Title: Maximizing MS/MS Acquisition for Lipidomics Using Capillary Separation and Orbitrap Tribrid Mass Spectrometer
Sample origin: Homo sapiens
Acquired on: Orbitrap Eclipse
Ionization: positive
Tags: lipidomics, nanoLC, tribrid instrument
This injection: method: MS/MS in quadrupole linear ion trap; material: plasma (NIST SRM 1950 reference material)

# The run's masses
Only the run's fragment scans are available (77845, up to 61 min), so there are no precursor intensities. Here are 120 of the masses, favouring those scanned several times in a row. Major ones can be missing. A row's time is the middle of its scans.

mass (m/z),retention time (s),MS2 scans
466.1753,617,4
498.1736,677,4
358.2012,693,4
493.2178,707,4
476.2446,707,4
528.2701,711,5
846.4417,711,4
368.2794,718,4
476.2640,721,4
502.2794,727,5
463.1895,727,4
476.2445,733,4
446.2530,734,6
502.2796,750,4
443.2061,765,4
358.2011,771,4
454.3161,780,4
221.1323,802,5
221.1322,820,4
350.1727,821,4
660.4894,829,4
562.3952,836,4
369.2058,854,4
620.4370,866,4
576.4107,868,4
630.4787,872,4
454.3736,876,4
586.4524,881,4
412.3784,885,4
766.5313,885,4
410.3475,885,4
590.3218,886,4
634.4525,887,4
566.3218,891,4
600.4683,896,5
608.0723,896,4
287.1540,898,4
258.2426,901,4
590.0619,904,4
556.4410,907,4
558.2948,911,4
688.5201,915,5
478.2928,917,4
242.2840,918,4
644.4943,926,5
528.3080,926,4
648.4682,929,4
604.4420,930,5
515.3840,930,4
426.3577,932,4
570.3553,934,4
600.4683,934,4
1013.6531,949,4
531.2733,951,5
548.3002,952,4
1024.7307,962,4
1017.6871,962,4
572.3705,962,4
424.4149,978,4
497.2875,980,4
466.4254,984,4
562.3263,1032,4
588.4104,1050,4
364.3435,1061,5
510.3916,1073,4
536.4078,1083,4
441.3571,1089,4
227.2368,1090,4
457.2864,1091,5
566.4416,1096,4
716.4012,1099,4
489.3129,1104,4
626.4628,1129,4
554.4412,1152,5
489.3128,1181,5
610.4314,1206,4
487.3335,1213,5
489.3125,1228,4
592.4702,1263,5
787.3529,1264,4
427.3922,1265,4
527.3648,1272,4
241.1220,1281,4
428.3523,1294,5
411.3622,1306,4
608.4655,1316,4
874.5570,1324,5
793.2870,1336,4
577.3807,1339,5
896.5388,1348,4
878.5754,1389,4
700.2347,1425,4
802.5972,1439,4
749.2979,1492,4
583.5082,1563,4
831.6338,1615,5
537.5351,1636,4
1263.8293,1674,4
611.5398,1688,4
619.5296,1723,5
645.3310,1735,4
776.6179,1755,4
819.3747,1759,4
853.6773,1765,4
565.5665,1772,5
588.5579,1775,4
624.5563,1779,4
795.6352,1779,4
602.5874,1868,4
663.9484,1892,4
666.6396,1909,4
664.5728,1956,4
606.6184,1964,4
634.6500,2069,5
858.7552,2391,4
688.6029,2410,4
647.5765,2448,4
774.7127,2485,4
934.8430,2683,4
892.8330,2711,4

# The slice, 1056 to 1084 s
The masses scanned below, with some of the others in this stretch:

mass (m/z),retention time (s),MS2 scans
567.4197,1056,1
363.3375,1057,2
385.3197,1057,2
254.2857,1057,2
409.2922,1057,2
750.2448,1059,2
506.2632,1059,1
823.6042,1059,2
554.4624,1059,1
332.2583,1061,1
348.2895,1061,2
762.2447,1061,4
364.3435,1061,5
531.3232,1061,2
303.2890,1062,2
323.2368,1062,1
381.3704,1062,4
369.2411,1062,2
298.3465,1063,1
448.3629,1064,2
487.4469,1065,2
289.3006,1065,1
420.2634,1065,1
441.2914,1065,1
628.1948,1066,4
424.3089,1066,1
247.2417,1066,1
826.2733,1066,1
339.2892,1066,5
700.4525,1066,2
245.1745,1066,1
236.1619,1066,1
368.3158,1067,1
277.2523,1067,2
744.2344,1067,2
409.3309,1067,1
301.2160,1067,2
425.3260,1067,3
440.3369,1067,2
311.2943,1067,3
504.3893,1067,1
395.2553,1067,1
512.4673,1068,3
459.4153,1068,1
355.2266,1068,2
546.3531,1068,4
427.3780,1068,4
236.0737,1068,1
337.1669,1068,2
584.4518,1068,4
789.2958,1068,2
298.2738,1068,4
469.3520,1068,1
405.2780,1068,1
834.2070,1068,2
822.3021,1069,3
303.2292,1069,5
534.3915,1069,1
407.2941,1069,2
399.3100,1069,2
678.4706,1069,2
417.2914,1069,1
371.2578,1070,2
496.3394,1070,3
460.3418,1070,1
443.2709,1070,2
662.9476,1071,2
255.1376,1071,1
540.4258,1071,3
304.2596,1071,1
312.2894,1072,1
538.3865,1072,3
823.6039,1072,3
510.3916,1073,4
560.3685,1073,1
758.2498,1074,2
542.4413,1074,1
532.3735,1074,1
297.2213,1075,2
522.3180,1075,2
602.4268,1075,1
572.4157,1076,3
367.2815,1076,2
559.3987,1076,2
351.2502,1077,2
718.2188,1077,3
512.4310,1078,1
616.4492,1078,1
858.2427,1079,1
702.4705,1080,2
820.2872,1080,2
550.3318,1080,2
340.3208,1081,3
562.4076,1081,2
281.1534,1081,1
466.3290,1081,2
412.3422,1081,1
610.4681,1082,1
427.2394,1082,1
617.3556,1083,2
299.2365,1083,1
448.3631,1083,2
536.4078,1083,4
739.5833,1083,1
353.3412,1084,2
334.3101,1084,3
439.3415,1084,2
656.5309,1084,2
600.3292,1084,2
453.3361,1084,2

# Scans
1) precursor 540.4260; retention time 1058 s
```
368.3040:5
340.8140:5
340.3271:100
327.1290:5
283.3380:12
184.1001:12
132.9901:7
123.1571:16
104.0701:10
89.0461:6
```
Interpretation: Best ion formula, uncertain: C31H58NO6+. Some main peaks are unassigned, so the spectrum may be mixed.

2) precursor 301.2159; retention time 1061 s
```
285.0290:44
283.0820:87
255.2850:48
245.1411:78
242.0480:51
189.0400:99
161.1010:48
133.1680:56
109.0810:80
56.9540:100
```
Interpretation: No confident match or formula.

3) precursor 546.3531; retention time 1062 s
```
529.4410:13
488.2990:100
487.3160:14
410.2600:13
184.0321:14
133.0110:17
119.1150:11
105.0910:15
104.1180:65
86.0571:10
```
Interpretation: Composition C26H54NNaO7P+; not identified further. This scan alone may not settle the call. Some main peaks are unassigned, so the spectrum may be mixed.

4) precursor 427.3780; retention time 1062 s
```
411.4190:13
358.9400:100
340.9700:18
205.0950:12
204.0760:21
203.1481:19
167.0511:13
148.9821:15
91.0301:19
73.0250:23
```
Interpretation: Best ion formula, uncertain: C26H51O4+. This scan alone may not settle the call. Some main peaks are unassigned, so the spectrum may be mixed.

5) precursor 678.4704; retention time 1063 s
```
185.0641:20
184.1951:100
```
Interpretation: Best ion formula, uncertain: C35H69NO9P+. This ion alone may not settle the call. Some main peaks are unassigned, so the spectrum may be mixed.

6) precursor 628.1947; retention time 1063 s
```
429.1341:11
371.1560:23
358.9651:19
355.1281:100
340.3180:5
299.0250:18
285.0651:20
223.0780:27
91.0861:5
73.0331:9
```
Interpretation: Likely siloxane background ion. This scan alone may not settle the call.

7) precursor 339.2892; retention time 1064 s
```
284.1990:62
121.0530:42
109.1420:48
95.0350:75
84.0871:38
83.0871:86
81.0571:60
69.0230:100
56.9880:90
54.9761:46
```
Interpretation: Composition C21H39O3+; not identified further. This scan alone may not settle the call. Some main peaks are unassigned, so the spectrum may be mixed.

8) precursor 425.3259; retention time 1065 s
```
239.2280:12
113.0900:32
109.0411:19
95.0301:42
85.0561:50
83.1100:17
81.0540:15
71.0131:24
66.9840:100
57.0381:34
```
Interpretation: Composition C25H45O5+; not identified further. This scan alone may not settle the call. Some main peaks are unassigned, so the spectrum may be mixed.

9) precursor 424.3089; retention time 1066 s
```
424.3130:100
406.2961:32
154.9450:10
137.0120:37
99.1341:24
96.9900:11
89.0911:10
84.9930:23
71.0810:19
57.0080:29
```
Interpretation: Precursor loses H2O to 406.2961.

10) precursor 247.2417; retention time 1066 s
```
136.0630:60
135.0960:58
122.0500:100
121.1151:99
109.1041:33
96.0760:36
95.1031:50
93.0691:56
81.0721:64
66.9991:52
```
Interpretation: Best ion formula, uncertain: C18H31+. This ion alone may not settle the call. Some main peaks are unassigned, so the spectrum may be mixed.

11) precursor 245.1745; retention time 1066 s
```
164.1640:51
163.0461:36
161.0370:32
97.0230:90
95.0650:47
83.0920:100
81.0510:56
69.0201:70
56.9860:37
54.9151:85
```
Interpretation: Best ion formula, uncertain: C13H25O4+. This ion alone may not settle the call. Some main peaks are unassigned, so the spectrum may be mixed.

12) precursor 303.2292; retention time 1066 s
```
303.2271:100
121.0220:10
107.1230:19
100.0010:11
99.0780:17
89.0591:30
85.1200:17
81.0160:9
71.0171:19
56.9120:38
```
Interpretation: Best ion formula, uncertain: C18H32NaO2+. This ion alone may not settle the call.

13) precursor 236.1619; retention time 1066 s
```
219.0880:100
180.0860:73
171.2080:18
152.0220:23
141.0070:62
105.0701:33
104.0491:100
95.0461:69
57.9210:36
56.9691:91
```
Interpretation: No confident match or formula.

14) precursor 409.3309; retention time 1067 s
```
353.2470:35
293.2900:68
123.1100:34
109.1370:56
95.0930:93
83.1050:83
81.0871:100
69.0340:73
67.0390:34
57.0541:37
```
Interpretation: Composition C25H45O4+; not identified further. This scan alone may not settle the call. Some main peaks are unassigned, so the spectrum may be mixed.

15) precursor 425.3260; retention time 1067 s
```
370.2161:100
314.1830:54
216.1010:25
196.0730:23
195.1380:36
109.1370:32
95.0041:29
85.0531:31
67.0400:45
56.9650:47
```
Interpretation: Composition C25H45O5+; not identified further. This scan alone may not settle the call. Some main peaks are unassigned, so the spectrum may be mixed.

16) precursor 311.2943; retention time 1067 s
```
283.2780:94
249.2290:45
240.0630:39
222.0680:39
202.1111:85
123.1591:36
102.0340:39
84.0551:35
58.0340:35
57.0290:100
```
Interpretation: Best ion formula, uncertain: C20H39O2+. Some main peaks are unassigned, so the spectrum may be mixed.

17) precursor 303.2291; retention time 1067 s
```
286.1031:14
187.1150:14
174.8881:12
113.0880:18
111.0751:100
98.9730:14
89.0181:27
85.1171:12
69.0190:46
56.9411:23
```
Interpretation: Best ion formula, uncertain: C18H32NaO2+. This ion alone may not settle the call. Some main peaks are unassigned, so the spectrum may be mixed.

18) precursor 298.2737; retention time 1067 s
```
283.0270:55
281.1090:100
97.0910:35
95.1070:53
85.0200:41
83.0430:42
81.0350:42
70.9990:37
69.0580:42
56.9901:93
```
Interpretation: Best ion formula, uncertain: C18H36NO2+. Some main peaks are unassigned, so the spectrum may be mixed.

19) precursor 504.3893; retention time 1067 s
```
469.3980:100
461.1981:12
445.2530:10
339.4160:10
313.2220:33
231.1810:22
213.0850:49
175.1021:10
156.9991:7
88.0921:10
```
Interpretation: Composition C27H54NO7+; not identified further. This scan alone may not settle the call. Some main peaks are unassigned, so the spectrum may be mixed.

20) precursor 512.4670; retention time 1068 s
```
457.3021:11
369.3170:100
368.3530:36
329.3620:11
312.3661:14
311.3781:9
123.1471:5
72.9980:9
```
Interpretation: Composition C31H62NO4+; not identified further. This scan alone may not settle the call. Some main peaks are unassigned, so the spectrum may be mixed.

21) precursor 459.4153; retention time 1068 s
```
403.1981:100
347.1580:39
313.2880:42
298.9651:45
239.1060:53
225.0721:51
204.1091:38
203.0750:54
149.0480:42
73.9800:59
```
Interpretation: No confident match or formula.

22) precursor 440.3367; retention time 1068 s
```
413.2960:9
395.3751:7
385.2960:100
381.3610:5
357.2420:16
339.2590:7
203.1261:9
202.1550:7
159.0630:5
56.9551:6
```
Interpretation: Formula candidates: C25H46NO5+, score 0.09.

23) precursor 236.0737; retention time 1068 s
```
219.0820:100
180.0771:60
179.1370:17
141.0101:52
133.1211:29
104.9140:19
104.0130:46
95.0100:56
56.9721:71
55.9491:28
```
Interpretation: Best ion formula, uncertain: C12H14NO2S+. This scan alone may not settle the call. Some main peaks are unassigned, so the spectrum may be mixed.

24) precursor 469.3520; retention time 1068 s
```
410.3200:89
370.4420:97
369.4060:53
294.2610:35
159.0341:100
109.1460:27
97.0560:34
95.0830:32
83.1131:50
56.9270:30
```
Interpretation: Unassigned.

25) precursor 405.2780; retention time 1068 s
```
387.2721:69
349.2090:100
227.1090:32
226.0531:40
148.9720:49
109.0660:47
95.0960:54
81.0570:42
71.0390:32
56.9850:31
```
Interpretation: No annotation.

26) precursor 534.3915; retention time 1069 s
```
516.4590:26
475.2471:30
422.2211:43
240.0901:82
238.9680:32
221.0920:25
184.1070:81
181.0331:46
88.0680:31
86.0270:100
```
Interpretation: Best ion formula, uncertain: C28H57NO6P+. This scan alone may not settle the call.

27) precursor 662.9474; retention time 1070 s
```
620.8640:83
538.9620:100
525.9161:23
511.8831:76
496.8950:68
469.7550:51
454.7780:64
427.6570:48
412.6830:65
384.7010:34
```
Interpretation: Likely inorganic or metal-containing ion.

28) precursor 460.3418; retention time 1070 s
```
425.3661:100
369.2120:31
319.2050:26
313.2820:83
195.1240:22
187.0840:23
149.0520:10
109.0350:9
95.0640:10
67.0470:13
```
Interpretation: Best ion formula, uncertain: C28H46NO4+. Some main peaks are unassigned, so the spectrum may be mixed.

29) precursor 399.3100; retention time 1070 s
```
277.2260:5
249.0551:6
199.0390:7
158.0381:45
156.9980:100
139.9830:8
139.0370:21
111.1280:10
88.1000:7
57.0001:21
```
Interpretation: Best ion formula, uncertain: C23H43O5+. This scan alone may not settle the call. Some main peaks are unassigned, so the spectrum may be mixed.

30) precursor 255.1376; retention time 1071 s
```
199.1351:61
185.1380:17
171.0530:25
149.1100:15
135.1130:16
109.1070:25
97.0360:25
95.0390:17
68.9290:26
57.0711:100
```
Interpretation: Unknown.

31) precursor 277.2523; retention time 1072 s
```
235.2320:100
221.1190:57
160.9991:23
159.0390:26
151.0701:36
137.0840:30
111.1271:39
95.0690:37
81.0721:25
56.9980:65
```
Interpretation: No confident match or formula.

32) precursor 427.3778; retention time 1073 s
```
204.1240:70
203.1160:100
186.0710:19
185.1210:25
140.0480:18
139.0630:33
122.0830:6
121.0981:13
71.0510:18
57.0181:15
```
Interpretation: Composition C26H51O4+; not identified further. This scan alone may not settle the call. Some main peaks are unassigned, so the spectrum may be mixed.

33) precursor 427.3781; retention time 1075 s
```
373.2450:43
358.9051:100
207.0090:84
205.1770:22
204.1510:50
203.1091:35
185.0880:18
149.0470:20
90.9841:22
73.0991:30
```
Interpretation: Best ion formula, uncertain: C26H51O4+. Some main peaks are unassigned, so the spectrum may be mixed.

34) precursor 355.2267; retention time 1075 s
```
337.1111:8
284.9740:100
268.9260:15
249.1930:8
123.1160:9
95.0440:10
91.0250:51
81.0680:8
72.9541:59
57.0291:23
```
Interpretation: Best ion formula, uncertain: C23H31O3+.

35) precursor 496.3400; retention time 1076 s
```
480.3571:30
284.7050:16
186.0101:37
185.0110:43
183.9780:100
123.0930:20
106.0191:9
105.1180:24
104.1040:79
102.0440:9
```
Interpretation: Best ion formula, uncertain: C24H51NO7P+.

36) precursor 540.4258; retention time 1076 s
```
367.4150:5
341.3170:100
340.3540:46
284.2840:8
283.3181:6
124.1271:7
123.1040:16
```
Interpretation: Composition C31H58NO6+; not identified further. This scan alone may not settle the call. Some main peaks are unassigned, so the spectrum may be mixed.

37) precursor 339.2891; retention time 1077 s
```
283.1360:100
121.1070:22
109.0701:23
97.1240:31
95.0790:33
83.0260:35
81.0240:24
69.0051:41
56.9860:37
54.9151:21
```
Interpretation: Composition C21H39O3+; not identified further. This scan alone may not settle the call. Some main peaks are unassigned, so the spectrum may be mixed.

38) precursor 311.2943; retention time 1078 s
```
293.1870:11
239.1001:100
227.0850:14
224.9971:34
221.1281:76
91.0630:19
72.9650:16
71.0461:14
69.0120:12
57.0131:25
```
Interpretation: Best ion formula, uncertain: C20H39O2+. Some main peaks are unassigned, so the spectrum may be mixed.

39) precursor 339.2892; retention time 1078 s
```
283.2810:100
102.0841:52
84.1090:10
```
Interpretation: Composition C21H39O3+; not identified further. This scan alone may not settle the call. Some main peaks are unassigned, so the spectrum may be mixed.

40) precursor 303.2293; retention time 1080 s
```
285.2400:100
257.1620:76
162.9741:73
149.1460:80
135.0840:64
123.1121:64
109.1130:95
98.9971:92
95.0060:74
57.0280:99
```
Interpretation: Best ion formula, uncertain: C18H32NaO2+. This ion alone may not settle the call.

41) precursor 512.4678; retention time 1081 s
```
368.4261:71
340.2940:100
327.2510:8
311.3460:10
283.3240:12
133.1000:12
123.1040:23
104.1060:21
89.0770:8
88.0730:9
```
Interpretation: Best ion formula, uncertain: C31H62NO4+. This scan alone may not settle the call.

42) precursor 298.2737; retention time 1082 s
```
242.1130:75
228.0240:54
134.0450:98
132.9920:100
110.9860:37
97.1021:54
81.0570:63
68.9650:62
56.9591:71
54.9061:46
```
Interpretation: Best ion formula, uncertain: C18H36NO2+. Some main peaks are unassigned, so the spectrum may be mixed.

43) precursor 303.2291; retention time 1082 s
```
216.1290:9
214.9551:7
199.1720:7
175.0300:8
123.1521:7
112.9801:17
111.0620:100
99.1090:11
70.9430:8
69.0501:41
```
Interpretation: Best ion formula, uncertain: C18H32NaO2+. This ion alone may not settle the call. Some main peaks are unassigned, so the spectrum may be mixed.

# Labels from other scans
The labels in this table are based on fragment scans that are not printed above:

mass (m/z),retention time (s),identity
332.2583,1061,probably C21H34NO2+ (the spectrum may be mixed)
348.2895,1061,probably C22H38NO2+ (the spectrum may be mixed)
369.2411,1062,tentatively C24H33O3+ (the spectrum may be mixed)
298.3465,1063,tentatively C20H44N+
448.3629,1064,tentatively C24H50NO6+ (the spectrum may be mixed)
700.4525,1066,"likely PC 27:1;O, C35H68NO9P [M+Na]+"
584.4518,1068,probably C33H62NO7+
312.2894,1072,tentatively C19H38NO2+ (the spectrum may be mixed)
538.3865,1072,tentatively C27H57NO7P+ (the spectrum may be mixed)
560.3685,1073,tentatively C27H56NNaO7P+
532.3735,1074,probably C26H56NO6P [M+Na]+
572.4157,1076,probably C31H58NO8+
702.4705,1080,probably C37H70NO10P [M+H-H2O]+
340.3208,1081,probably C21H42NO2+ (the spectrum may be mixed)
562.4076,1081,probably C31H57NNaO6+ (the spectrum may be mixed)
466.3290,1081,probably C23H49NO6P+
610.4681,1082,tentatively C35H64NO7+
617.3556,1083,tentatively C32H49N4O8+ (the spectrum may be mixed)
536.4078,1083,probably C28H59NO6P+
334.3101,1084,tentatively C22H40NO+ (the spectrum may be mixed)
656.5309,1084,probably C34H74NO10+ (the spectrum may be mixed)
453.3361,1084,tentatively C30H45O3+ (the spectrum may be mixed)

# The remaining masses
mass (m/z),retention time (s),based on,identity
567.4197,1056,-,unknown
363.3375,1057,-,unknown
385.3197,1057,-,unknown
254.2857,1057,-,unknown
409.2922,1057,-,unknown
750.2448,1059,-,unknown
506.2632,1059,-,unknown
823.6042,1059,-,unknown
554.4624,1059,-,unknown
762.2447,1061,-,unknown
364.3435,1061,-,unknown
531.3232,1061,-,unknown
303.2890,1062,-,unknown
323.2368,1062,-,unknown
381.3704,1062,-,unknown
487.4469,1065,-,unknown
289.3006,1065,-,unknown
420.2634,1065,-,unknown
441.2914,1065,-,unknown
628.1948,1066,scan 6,probably a siloxane background ion
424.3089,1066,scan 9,unknown
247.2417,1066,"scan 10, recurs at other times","tentatively C18H31+ (the spectrum may be mixed) (perhaps background, or a peak's tail)"
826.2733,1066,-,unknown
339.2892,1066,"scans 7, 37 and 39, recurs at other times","probably C21H39O3+ (the spectrum may be mixed) (perhaps background, or a peak's tail)"
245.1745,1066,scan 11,tentatively C13H25O4+ (the spectrum may be mixed)
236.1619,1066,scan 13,unknown
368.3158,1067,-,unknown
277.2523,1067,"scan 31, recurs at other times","unknown (perhaps background, or a peak's tail)"
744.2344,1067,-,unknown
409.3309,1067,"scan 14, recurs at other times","probably C25H45O4+ (the spectrum may be mixed) (perhaps background, or a peak's tail)"
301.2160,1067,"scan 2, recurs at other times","unknown (perhaps background, or a peak's tail)"
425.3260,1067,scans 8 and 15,probably C25H45O5+ (the spectrum may be mixed)
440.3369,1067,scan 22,unknown
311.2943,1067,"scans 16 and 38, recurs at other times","tentatively C20H39O2+ (the spectrum may be mixed) (perhaps background, or a peak's tail)"
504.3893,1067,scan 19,probably C27H54NO7+ (the spectrum may be mixed)
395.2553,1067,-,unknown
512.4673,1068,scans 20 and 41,probably C31H62NO4+ (the spectrum may be mixed)
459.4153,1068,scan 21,unknown
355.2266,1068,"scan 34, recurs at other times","tentatively C23H31O3+ (perhaps background, or a peak's tail)"
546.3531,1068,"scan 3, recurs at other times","probably C26H54NNaO7P+ (the spectrum may be mixed) (perhaps background, or a peak's tail)"
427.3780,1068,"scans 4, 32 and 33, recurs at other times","tentatively C26H51O4+ (the spectrum may be mixed) (perhaps background, or a peak's tail)"
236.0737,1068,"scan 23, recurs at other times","tentatively C12H14NO2S+ (the spectrum may be mixed) (perhaps background, or a peak's tail)"
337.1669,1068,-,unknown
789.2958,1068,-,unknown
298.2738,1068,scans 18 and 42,tentatively C18H36NO2+ (the spectrum may be mixed)
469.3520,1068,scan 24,unknown
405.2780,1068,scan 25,unknown
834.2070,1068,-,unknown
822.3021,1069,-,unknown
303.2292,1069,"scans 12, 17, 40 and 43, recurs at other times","tentatively C18H32NaO2+ (perhaps background, or a peak's tail)"
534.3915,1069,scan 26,tentatively C28H57NO6P+
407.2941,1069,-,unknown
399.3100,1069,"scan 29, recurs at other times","tentatively C23H43O5+ (the spectrum may be mixed) (perhaps background, or a peak's tail)"
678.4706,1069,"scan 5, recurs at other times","tentatively C35H69NO9P+ (the spectrum may be mixed) (perhaps background, or a peak's tail)"
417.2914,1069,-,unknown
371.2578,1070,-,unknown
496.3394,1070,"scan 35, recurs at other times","tentatively C24H51NO7P+ (perhaps background, or a peak's tail)"
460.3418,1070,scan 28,tentatively C28H46NO4+ (the spectrum may be mixed)
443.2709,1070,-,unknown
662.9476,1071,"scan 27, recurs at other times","probably an inorganic or metal-containing ion (perhaps background, or a peak's tail)"
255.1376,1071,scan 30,unknown
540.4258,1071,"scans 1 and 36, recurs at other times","tentatively C31H58NO6+ (the spectrum may be mixed) (perhaps background, or a peak's tail)"
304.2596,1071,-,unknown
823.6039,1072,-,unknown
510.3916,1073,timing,probably [M+H]+ of the molecule that gives 532.3735 (C26H56NO6P)
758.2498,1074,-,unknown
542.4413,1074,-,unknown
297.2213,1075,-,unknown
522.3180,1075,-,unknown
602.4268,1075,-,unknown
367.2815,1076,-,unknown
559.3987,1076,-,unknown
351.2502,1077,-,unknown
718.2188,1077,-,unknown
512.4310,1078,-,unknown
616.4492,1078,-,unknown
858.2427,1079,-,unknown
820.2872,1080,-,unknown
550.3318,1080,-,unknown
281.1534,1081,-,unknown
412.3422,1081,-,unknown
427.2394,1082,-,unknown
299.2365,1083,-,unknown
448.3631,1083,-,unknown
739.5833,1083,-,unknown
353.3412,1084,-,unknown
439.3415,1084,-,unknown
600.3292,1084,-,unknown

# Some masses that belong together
- At 1074 s, 2 masses probably come from one molecule, C26H56NO6P: 532.3735 [M+Na]+ and 510.3916 [M+H]+.